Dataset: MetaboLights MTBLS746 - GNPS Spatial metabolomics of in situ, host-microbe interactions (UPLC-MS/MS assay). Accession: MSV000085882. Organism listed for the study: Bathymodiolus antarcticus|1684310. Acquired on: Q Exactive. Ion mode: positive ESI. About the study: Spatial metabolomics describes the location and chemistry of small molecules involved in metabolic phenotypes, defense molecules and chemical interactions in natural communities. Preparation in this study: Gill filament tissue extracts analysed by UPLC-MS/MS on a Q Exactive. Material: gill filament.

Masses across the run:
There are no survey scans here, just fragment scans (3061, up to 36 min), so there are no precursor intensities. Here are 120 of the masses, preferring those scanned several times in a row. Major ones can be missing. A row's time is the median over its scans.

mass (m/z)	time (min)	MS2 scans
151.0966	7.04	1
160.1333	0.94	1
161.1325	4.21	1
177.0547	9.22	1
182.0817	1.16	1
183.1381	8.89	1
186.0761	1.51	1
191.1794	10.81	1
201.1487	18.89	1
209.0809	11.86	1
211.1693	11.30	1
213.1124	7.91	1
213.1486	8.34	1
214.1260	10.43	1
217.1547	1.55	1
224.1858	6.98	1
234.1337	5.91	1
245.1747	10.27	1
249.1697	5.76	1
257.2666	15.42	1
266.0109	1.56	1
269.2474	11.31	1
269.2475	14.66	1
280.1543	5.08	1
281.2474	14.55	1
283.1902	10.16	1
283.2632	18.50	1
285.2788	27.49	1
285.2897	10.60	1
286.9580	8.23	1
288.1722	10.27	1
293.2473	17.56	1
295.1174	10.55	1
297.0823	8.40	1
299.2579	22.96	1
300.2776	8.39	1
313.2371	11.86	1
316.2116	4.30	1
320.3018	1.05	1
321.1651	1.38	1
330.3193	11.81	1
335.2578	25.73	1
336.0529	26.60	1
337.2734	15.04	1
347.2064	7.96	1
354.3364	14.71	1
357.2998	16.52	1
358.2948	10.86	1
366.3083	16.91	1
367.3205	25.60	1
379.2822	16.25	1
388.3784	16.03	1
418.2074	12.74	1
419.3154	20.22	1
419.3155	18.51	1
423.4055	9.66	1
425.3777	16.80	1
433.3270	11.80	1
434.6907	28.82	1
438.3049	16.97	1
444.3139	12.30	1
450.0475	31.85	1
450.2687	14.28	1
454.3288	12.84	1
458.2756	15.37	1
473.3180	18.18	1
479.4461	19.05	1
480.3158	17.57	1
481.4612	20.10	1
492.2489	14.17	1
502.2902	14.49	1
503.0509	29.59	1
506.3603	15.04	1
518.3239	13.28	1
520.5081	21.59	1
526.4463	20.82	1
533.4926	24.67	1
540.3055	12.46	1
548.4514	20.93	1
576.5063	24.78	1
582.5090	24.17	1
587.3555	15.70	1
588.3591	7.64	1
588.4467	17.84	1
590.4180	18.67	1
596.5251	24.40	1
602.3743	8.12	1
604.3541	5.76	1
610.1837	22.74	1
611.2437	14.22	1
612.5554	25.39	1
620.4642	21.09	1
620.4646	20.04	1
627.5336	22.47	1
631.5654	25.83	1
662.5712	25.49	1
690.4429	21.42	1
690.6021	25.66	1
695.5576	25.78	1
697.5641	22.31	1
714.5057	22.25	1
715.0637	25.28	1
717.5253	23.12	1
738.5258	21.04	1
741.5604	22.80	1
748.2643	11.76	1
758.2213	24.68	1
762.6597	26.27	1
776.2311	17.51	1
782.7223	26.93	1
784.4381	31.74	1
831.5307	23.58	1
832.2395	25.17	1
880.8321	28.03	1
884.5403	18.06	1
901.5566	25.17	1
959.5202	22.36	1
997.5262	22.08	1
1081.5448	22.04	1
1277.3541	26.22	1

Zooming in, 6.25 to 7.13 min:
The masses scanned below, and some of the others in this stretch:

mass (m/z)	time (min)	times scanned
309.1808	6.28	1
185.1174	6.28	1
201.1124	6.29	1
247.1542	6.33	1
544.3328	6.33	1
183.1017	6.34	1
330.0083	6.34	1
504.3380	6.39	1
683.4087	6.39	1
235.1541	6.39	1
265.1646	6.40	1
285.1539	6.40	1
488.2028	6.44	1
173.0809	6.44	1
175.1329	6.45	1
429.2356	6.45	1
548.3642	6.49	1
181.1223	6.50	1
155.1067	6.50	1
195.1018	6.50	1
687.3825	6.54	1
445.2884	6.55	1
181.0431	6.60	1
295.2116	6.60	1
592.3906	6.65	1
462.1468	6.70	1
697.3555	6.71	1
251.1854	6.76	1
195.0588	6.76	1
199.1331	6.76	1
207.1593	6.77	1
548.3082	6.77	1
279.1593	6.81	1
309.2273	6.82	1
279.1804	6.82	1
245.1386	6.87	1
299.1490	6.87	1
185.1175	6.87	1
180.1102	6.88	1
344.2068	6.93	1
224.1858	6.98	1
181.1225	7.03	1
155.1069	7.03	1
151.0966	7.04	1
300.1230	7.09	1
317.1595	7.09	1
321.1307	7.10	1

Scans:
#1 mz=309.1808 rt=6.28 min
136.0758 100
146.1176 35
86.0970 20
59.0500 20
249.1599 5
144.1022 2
Likely formula C16H24N2O4 ([M+H]+, ion C16H25N2O4+). (p = 0.96). Likely class: Carboxylic acids and derivatives.
Possible structures for C16H24N2O4 [M+H]+ (probability): COC(=O)C(CC(C)C)NC(=O)C(N)Cc1ccc(O)cc1 (in silico), p=0.21 | something else, p=0.79
Peak formulas, by exact mass: 59.0500 C3H7O+ | 86.0970 C5H12N+ | 136.0758 C8H10NO+ | 146.1176 C7H16NO2+ | 249.1599 C14H21N2O2+ (loss of C2H4O2)

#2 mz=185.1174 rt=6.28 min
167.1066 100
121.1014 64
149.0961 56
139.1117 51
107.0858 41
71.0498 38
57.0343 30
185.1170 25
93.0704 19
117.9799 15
Likely formula C10H16O3 ([M+H]+, ion C10H17O3+). (p = 0.83).
Peak formulas, by exact mass: 57.0343 C3H5O+ | 71.0498 C4H7O+ | 93.0704 C7H9+ (loss of C3H8O3) | 107.0858 C8H11+ (loss of C2H6O3) | 121.1014 C9H13+ (loss of CH2O2 + H2O) | 139.1117 C9H15O+ (loss of CH2O2) | 149.0961 C10H13O+ (loss of 2 H2O) | 167.1066 C10H15O2+ (loss of H2O) | 185.1170 precursor

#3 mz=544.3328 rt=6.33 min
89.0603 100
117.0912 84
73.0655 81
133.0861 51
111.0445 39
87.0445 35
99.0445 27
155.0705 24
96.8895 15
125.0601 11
Best ion formula, uncertain: C24H50NO12+. (p = 0.65).
Peak formulas, by exact mass: 73.0655 C4H9O+ | 87.0445 C4H7O2+ | 89.0603 C4H9O2+ | 99.0445 C5H7O2+ | 111.0445 C6H7O2+ | 117.0912 C6H13O2+ | 125.0601 C7H9O2+ | 133.0861 C6H13O3+ | 155.0705 C8H11O3+

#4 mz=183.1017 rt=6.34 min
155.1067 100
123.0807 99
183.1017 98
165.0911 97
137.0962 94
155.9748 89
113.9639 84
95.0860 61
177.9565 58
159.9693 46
Ion formula C10H15O3+; adduct and structure open. (p = 1.00).
Peak formulas, by exact mass: 95.0860 C7H11+ (loss of C3H4O3) | 123.0807 C8H11O+ (loss of C2H4O2) | 137.0962 C9H13O+ (loss of CH2O2) | 155.1067 C9H15O2+ (loss of CO) | 165.0911 C10H13O2+ (loss of H2O) | 183.1017 precursor

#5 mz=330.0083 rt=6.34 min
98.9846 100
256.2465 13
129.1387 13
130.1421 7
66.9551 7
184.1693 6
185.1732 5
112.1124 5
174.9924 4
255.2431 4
Low-mass fragments fit 129.1387 C7H17N2+, 112.1124 C7H14N+.

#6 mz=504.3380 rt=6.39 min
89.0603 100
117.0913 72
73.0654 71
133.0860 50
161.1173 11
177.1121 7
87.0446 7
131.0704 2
[M+NH4]+ of C22H46O11; best candidate, uncertain: CCOCCOCCOCCOCCOCCOCCOCCOCCOCCOCCO. (p = 0.62). Likely class: Organooxygen compounds.
Possible structures for C22H46O11 [M+NH4]+ (probability): CCOCCOCCOCCOCCOCCOCCOCCOCCOCCOCCO, p=0.62 | something else, p=0.38
Peak formulas, by exact mass: 73.0654 C4H9O+ | 87.0446 C4H7O2+ | 89.0603 C4H9O2+ | 117.0913 C6H13O2+ | 133.0860 C6H13O3+ | 161.1173 C8H17O3+ | 177.1121 C8H17O4+

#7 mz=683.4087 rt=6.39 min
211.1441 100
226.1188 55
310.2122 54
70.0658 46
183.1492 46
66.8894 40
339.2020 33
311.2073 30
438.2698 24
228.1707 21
Best ion formula, uncertain: C31H55N8O9+. (p = 0.71).
Peak formulas, by exact mass: 70.0658 C4H8N+ | 183.1492 C10H19N2O+ | 211.1441 C11H19N2O2+ | 226.1188 C10H16N3O3+ | 228.1707 C11H22N3O2+ | 310.2122 C14H26N6O2+• | 311.2073 C14H31O7+ | 339.2020 C15H31O8+

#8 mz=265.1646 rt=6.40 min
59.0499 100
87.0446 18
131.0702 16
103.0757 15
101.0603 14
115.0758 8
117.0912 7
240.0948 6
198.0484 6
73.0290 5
[M+H]+ of C12H24O6; best candidate, uncertain: 18-Crown-6, C1COCCOCCOCCOCCOCCO1. (p = 0.57). Likely class: Organooxygen compounds.
Possible structures for C12H24O6 [M+H]+ (probability): 18-Crown-6, C1COCCOCCOCCOCCOCCO1, p=0.57 | 1,3,6,9,12,15-hexaoxacyclooctadecane, C1COCCOCCOCCOCCOCOC1, p=0.12 | something else, p=0.31
Peak formulas, by exact mass: 59.0499 C3H7O+ | 73.0290 C3H5O2+ | 87.0446 C4H7O2+ | 101.0603 C5H9O2+ | 103.0757 C5H11O2+ | 115.0758 C6H11O2+ | 117.0912 C6H13O2+ | 131.0702 C6H11O3+

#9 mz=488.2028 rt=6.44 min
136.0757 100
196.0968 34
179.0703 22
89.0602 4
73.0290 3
Best ion formula, uncertain: C24H30N3O8+. (p = 0.71).
Peak formulas, by exact mass: 89.0602 C4H9O2+ | 136.0757 C8H10NO+ | 179.0703 C10H11O3+ | 196.0968 C10H14NO3+

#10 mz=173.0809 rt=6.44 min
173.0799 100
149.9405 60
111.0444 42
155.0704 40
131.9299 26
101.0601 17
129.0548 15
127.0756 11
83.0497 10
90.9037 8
Ion formula C8H13O4+; adduct and structure open. (p = 0.96).
Peak formulas, by exact mass: 83.0497 C5H7O+ (loss of C3H6O3) | 101.0601 C5H9O2+ (loss of C3H4O2) | 111.0444 C6H7O2+ (loss of C2H6O2) | 127.0756 C7H11O2+ (loss of CH2O2) | 129.0548 C6H9O3+ (loss of C2H4O) | 155.0704 C8H11O3+ (loss of H2O) | 173.0799 precursor

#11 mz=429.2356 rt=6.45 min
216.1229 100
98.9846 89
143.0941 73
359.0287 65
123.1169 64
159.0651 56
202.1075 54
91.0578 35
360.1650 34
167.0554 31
Low-mass fragments fit 123.1169 C9H15+.

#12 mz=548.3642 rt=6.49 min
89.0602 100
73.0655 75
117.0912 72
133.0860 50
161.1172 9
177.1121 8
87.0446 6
Likely formula C24H50O12 ([M+NH4]+, ion C24H54NO12+). (p = 0.99). Likely class: Organooxygen compounds.
Possible structures for C24H50O12 [M+NH4]+ (probability): CCOCCOCCOCCOCCOCCOCCOCCOCCOCCOCCOCCO (in silico), p=0.20 | CCC(O)COCCOCCOCCOCCOCCOCCOCCOCCOCCOCCO, p=0.03 | something else, p=0.77
Peak formulas, by exact mass: 73.0655 C4H9O+ | 87.0446 C4H7O2+ | 89.0602 C4H9O2+ | 117.0912 C6H13O2+ | 133.0860 C6H13O3+ | 161.1172 C8H17O3+ | 177.1121 C8H17O4+

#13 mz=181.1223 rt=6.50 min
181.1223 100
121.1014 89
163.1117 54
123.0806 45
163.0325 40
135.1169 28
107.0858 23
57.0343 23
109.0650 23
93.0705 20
Ion formula C11H17O2+; adduct and structure open. (p = 0.99).
Peak formulas, by exact mass: 57.0343 C3H5O+ | 93.0705 C7H9+ (loss of C4H8O2) | 107.0858 C8H11+ (loss of C3H6O2) | 109.0650 C7H9O+ (loss of C4H8O) | 121.1014 C9H13+ (loss of C2H4O2) | 123.0806 C8H11O+ (loss of C3H6O) | 135.1169 C10H15+ (loss of CH2O2) | 163.1117 C11H15O+ (loss of H2O) | 181.1223 precursor

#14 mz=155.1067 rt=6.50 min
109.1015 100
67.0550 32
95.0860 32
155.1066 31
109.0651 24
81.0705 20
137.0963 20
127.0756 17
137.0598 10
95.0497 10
Likely formula C9H14O2 ([M+H]+, ion C9H15O2+). (p = 0.88).
Peak formulas, by exact mass: 67.0550 C5H7+ (loss of C4H8O2) | 81.0705 C6H9+ (loss of C3H6O2) | 95.0497 C6H7O+ (loss of C3H8O) | 95.0860 C7H11+ (loss of C2H4O2) | 109.0651 C7H9O+ (loss of C2H6O) | 109.1015 C8H13+ (loss of CH2O2) | 127.0756 C7H11O2+ (loss of C2H4) | 137.0963 C9H13O+ (loss of H2O) | 155.1066 precursor

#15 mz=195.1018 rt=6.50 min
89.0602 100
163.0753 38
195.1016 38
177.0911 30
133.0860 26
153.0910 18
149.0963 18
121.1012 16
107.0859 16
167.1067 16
Ion formula C11H15O3+; adduct and structure open. (p = 1.00).
Peak formulas, by exact mass: 107.0859 C8H11+ (loss of C3H4O3) | 121.1012 C9H13+ (loss of C2H2O3) | 149.0963 C10H13O+ (loss of CH2O2) | 153.0910 C9H13O2+ (loss of C2H2O) | 163.0753 C10H11O2+ (loss of CH4O) | 167.1067 C10H15O2+ (loss of CO) | 177.0911 C11H13O2+ (loss of H2O) | 195.1016 precursor

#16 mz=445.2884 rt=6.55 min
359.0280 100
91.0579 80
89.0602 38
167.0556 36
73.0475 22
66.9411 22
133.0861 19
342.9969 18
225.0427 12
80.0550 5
Likely siloxane background ion. (p = 0.95)

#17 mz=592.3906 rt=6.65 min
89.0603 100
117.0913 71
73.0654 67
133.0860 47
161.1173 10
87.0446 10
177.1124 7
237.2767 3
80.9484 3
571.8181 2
[M+NH4]+ of C26H54O13; best candidate, uncertain: CCOCCOCCOCCOCCOCCOCCOCCOCCOCCOCCOCCOCCO. (p = 0.62). Likely class: Organooxygen compounds.
Possible structures for C26H54O13 [M+NH4]+ (probability): CCOCCOCCOCCOCCOCCOCCOCCOCCOCCOCCOCCOCCO, p=0.62 | something else, p=0.38
Peak formulas, by exact mass: 73.0654 C4H9O+ | 87.0446 C4H7O2+ | 89.0603 C4H9O2+ | 117.0913 C6H13O2+ | 133.0860 C6H13O3+ | 161.1173 C8H17O3+ | 177.1124 C8H17O4+

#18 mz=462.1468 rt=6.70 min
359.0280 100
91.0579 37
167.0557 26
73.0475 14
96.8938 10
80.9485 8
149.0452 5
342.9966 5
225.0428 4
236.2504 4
Likely siloxane background ion. (p = 0.95)

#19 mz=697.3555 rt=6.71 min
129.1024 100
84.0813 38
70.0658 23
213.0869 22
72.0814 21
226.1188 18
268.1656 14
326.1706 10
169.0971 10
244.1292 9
Low-mass fragments fit 129.1024 C6H13N2O+, 84.0813 C5H10N+, 72.0814 C4H10N+, 70.0658 C4H8N+. Possible markers: 84.0813 (lysine or pipecolate immonium), 70.0658 (proline immonium).

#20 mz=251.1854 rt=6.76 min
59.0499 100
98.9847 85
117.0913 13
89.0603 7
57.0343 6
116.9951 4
Likely formula C12H26O5 ([M+H]+, ion C12H27O5+). (p = 0.96). Likely class: Organooxygen compounds.
Possible structures for C12H26O5 [M+H]+ (probability): Tetrapropylene glycol, CC(O)COC(C)COC(C)COC(C)CO, p=0.46 | 3-[3-[3-(3-hydroxypropoxy)propoxy]propoxy]propan-1-ol, OCCCOCCCOCCCOCCCO, p=0.10 | CC(O)COCC(C)OC(C)COCC(C)O, p=0.06 | CC(O)COC(C)COCC(C)OCC(C)O, p=0.06 | 1-[2-[2-(2-hydroxypropoxy)propoxy]propoxy]propan-2-ol, CC(O)COCC(C)OCC(C)OCC(C)O, p=0.06 | something else, p=0.26
Peak formulas, by exact mass: 57.0343 C3H5O+ | 59.0499 C3H7O+ | 89.0603 C4H9O2+ | 117.0913 C6H13O2+

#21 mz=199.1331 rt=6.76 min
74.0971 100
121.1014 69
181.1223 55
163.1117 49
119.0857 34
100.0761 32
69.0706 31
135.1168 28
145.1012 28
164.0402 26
Likely formula C11H18O3 ([M+H]+, ion C11H19O3+). (p = 0.76).
Peak formulas, by exact mass: 69.0706 C5H9+ | 119.0857 C9H11+ | 121.1014 C9H13+ (loss of C2H6O3) | 135.1168 C10H15+ (loss of CH2O2 + H2O) | 145.1012 C11H13+ (loss of 3 H2O) | 163.1117 C11H15O+ (loss of 2 H2O) | 181.1223 C11H17O2+ (loss of H2O)

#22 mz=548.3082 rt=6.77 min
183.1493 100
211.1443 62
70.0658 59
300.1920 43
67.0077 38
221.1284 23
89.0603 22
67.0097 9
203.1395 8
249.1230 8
Low-mass fragments fit 89.0603 C4H9O2+, 70.0658 C4H8N+. Possible markers: 89.0603 (polyethylene glycol unit), 70.0658 (proline immonium).

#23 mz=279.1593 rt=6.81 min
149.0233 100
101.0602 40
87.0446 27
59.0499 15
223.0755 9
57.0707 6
Likely formula C16H22O4 ([M+H]+, ion C16H23O4+). (p = 0.95). Likely class: Benzene and substituted derivatives.
Peak formulas, by exact mass: 57.0707 C4H9+ | 59.0499 C3H7O+ | 87.0446 C4H7O2+ | 101.0602 C5H9O2+ | 149.0233 C8H5O3+

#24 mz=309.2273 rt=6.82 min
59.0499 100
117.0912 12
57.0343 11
Likely formula C15H32O6 ([M+H]+, ion C15H33O6+). (p = 1.00). Likely class: Organooxygen compounds.
Possible structures for C15H32O6 [M+H]+ (probability): PPG (5), CC(O)COC(C)COC(C)COC(C)COC(C)CO, p=0.28 | CC(O)COCC(C)OC(C)COCC(C)OC(C)CO, p=0.08 | CC(O)COC(C)COCC(C)OCC(C)OCC(C)O, p=0.04 | OCCCOCCCOCCCOCCCOCCCO, p=0.03 | something else, p=0.57
Peak formulas, by exact mass: 57.0343 C3H5O+ | 59.0499 C3H7O+ | 117.0912 C6H13O2+

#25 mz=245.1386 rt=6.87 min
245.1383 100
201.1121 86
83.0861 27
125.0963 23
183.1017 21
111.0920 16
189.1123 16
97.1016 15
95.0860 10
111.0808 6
Best ion formula, uncertain: C12H21O5+. (p = 0.76).
Possible structures (probability): bis(2-hydroxyethyl) octanedioate, O=C(CCCCCCC(=O)OCCO)OCCO as [M+H-H2O]+, p=0.25 | 1,4,7-trioxacyclopentadecane-8,15-dione, O=C1CCCCCCC(=O)OCCOCCO1 as [M+H]+, p=0.06 | something else, p=0.69
Peak formulas, by exact mass: 83.0861 C6H11+ | 95.0860 C7H11+ | 97.1016 C7H13+ | 111.0808 C7H11O+ | 125.0963 C8H13O+ | 183.1017 C10H15O3+ (loss of C2H6O2) | 189.1123 C9H17O4+ (loss of C3H4O) | 201.1121 C10H17O4+ (loss of C2H4O) | 245.1383 precursor

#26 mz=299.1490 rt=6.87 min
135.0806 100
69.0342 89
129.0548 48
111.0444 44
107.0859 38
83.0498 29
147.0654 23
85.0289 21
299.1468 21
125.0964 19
Likely formula C15H22O6 ([M+H]+, ion C15H23O6+). (p = 0.97).
Possible structures for C15H22O6 [M+H]+ (probability): Cc1ccc(C2OCC(O)C(C(O)C(O)CO)O2)cc1C, p=0.14 | Cc1ccc(C2OC(CO)C(O)C(C(O)CO)O2)cc1C, p=0.11 | Cc1ccc(C2OCC(O)C(C(O)C(O)CO)O2)c(C)c1, p=0.05 | something else, p=0.70
Peak formulas, by exact mass: 69.0342 C4H5O+ | 83.0498 C5H7O+ | 85.0289 C4H5O2+ | 107.0859 C8H11+ | 111.0444 C6H7O2+ | 125.0964 C8H13O+ | 129.0548 C6H9O3+ | 135.0806 C9H11O+ | 147.0654 C6H11O4+ | 299.1468 precursor

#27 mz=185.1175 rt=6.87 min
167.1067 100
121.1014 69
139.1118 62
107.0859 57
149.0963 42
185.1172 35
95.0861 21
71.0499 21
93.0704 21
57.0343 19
Likely formula C10H16O3 ([M+H]+, ion C10H17O3+). (p = 0.83).
Peak formulas, by exact mass: 57.0343 C3H5O+ | 71.0499 C4H7O+ | 93.0704 C7H9+ (loss of C3H8O3) | 95.0861 C7H11+ (loss of C3H6O3) | 107.0859 C8H11+ (loss of C2H6O3) | 121.1014 C9H13+ (loss of CH2O2 + H2O) | 139.1118 C9H15O+ (loss of CH2O2) | 149.0963 C10H13O+ (loss of 2 H2O) | 167.1067 C10H15O2+ (loss of H2O) | 185.1172 precursor

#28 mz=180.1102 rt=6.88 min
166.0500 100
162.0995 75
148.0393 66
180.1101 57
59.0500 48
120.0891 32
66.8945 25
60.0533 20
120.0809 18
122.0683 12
Losses from the precursor: H2O to 162.0995, C2H4O2 to 120.0891.

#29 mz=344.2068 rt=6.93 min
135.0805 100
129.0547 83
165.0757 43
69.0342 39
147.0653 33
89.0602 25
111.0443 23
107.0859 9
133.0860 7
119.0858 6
Best ion formula, uncertain: C17H30NO6+. (p = 0.64).
Peak formulas, by exact mass: 69.0342 C4H5O+ | 89.0602 C4H9O2+ | 107.0859 C8H11+ | 111.0443 C6H7O2+ | 119.0858 C9H11+ | 129.0547 C6H9O3+ | 133.0860 C6H13O3+ | 135.0805 C9H11O+ | 147.0653 C6H11O4+ | 165.0757 C6H13O5+

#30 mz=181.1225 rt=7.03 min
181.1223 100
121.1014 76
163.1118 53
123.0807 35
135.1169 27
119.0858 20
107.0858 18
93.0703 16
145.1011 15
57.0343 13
Ion formula C11H17O2+; adduct and structure open. (p = 1.00).
Peak formulas, by exact mass: 57.0343 C3H5O+ | 93.0703 C7H9+ (loss of C4H8O2) | 107.0858 C8H11+ (loss of C3H6O2) | 119.0858 C9H11+ (loss of C2H6O2) | 121.1014 C9H13+ (loss of C2H4O2) | 123.0807 C8H11O+ (loss of C3H6O) | 135.1169 C10H15+ (loss of CH2O2) | 145.1011 C11H13+ (loss of 2 H2O) | 163.1118 C11H15O+ (loss of H2O) | 181.1223 precursor

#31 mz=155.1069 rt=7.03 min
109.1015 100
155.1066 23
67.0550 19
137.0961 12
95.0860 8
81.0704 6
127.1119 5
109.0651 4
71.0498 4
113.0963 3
Likely formula C9H14O2 ([M+H]+, ion C9H15O2+). (p = 0.87).
Peak formulas, by exact mass: 67.0550 C5H7+ (loss of C4H8O2) | 81.0704 C6H9+ (loss of C3H6O2) | 95.0860 C7H11+ (loss of C2H4O2) | 109.0651 C7H9O+ (loss of C2H6O) | 109.1015 C8H13+ (loss of CH2O2) | 127.1119 C8H15O+ (loss of CO) | 137.0961 C9H13O+ (loss of H2O) | 155.1066 precursor

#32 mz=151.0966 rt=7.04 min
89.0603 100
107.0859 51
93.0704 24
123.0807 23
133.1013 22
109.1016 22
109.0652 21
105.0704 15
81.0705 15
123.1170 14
Ion formula C6H15O4+; adduct and structure open. May be an in-source fragment. Much of the strong signal is not assigned to this ion.

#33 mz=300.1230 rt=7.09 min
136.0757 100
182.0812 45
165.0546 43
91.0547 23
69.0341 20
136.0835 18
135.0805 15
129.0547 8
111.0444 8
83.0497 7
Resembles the [M+H]+ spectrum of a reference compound (O=C(CCc1ccccc1)NC(Cc1ccc(O)cc1)C(=O)O, m/z 314.1387); the precursor differs by -CH2. Formula C17H17NO4, [M+H]+. The scaffold is a hypothesis.
Peak formulas, by exact mass: 91.0547 C7H7+ | 136.0757 C8H10NO+ | 165.0546 C9H9O3+ | 182.0812 C9H12NO3+

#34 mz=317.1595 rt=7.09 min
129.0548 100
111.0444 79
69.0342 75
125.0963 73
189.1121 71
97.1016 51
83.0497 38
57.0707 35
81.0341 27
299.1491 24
Ion formula C15H25O7+; adduct and structure open. (p = 0.99).
Peak formulas, by exact mass: 57.0707 C4H9+ | 69.0342 C4H5O+ | 81.0341 C5H5O+ | 83.0497 C5H7O+ | 97.1016 C7H13+ | 111.0444 C6H7O2+ | 125.0963 C8H13O+ | 129.0548 C6H9O3+ | 189.1121 C9H17O4+ | 299.1491 C15H23O6+ (loss of H2O)

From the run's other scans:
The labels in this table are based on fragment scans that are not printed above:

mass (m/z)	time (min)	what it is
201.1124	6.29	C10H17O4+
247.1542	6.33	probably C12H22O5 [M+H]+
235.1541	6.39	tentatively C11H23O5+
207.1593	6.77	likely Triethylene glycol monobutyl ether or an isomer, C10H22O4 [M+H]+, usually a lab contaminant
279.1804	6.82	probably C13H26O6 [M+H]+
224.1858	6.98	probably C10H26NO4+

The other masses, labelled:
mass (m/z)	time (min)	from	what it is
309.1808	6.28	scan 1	probably C16H24N2O4 [M+H]+
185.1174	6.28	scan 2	probably C10H16O3 [M+H]+
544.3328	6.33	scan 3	tentatively C24H50NO12+, in a PEG-type series, so probably a contaminant
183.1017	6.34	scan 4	C10H15O3+
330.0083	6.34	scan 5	unknown
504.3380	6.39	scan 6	tentatively CCOCCOCCOCCOCCOCCOCCOCCOCCOCCOCCO, C22H46O11 [M+NH4]+, usually a lab contaminant
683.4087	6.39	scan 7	tentatively C31H55N8O9+
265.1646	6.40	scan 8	tentatively 18-Crown-6, C12H24O6 [M+H]+, usually a lab contaminant
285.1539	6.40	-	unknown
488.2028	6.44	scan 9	tentatively C24H30N3O8+
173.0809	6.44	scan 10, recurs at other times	C8H13O4+ (perhaps background, or a peak's tail)
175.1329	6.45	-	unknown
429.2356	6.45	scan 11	unknown
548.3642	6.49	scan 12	probably C24H50O12 [M+NH4]+
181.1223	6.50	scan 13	C11H17O2+
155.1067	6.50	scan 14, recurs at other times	probably C9H14O2 [M+H]+ (perhaps background, or a peak's tail)
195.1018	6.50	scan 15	C11H15O3+
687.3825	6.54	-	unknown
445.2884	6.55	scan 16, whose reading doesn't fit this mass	unknown
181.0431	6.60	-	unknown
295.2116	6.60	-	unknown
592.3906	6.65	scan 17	tentatively CCOCCOCCOCCOCCOCCOCCOCCOCCOCCOCCOCCOCCO, C26H54O13 [M+NH4]+, usually a lab contaminant
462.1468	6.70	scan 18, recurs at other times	probably a siloxane background ion (perhaps background, or a peak's tail)
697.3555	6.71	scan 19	unknown
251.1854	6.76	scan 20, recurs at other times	probably C12H26O5 [M+H]+ (perhaps background, or a peak's tail)
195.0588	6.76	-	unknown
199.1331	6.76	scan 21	probably C11H18O3 [M+H]+
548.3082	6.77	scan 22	unknown
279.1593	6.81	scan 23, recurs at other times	probably C16H22O4 [M+H]+ (perhaps background, or a peak's tail)
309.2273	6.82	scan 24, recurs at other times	probably C15H32O6 [M+H]+ (perhaps background, or a peak's tail)
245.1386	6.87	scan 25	tentatively C12H21O5+
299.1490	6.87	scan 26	probably C15H22O6 [M+H]+
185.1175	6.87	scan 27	probably C10H16O3 [M+H]+
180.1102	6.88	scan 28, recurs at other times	unknown (perhaps background, or a peak's tail)
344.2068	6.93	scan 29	tentatively C17H30NO6+
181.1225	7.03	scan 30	C11H17O2+
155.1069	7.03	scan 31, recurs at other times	probably C9H14O2 [M+H]+ (perhaps background, or a peak's tail)
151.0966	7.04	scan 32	probably C6H15O4+ (the spectrum may be mixed)
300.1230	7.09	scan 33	probably C17H17NO4 [M+H]+
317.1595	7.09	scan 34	C15H25O7+
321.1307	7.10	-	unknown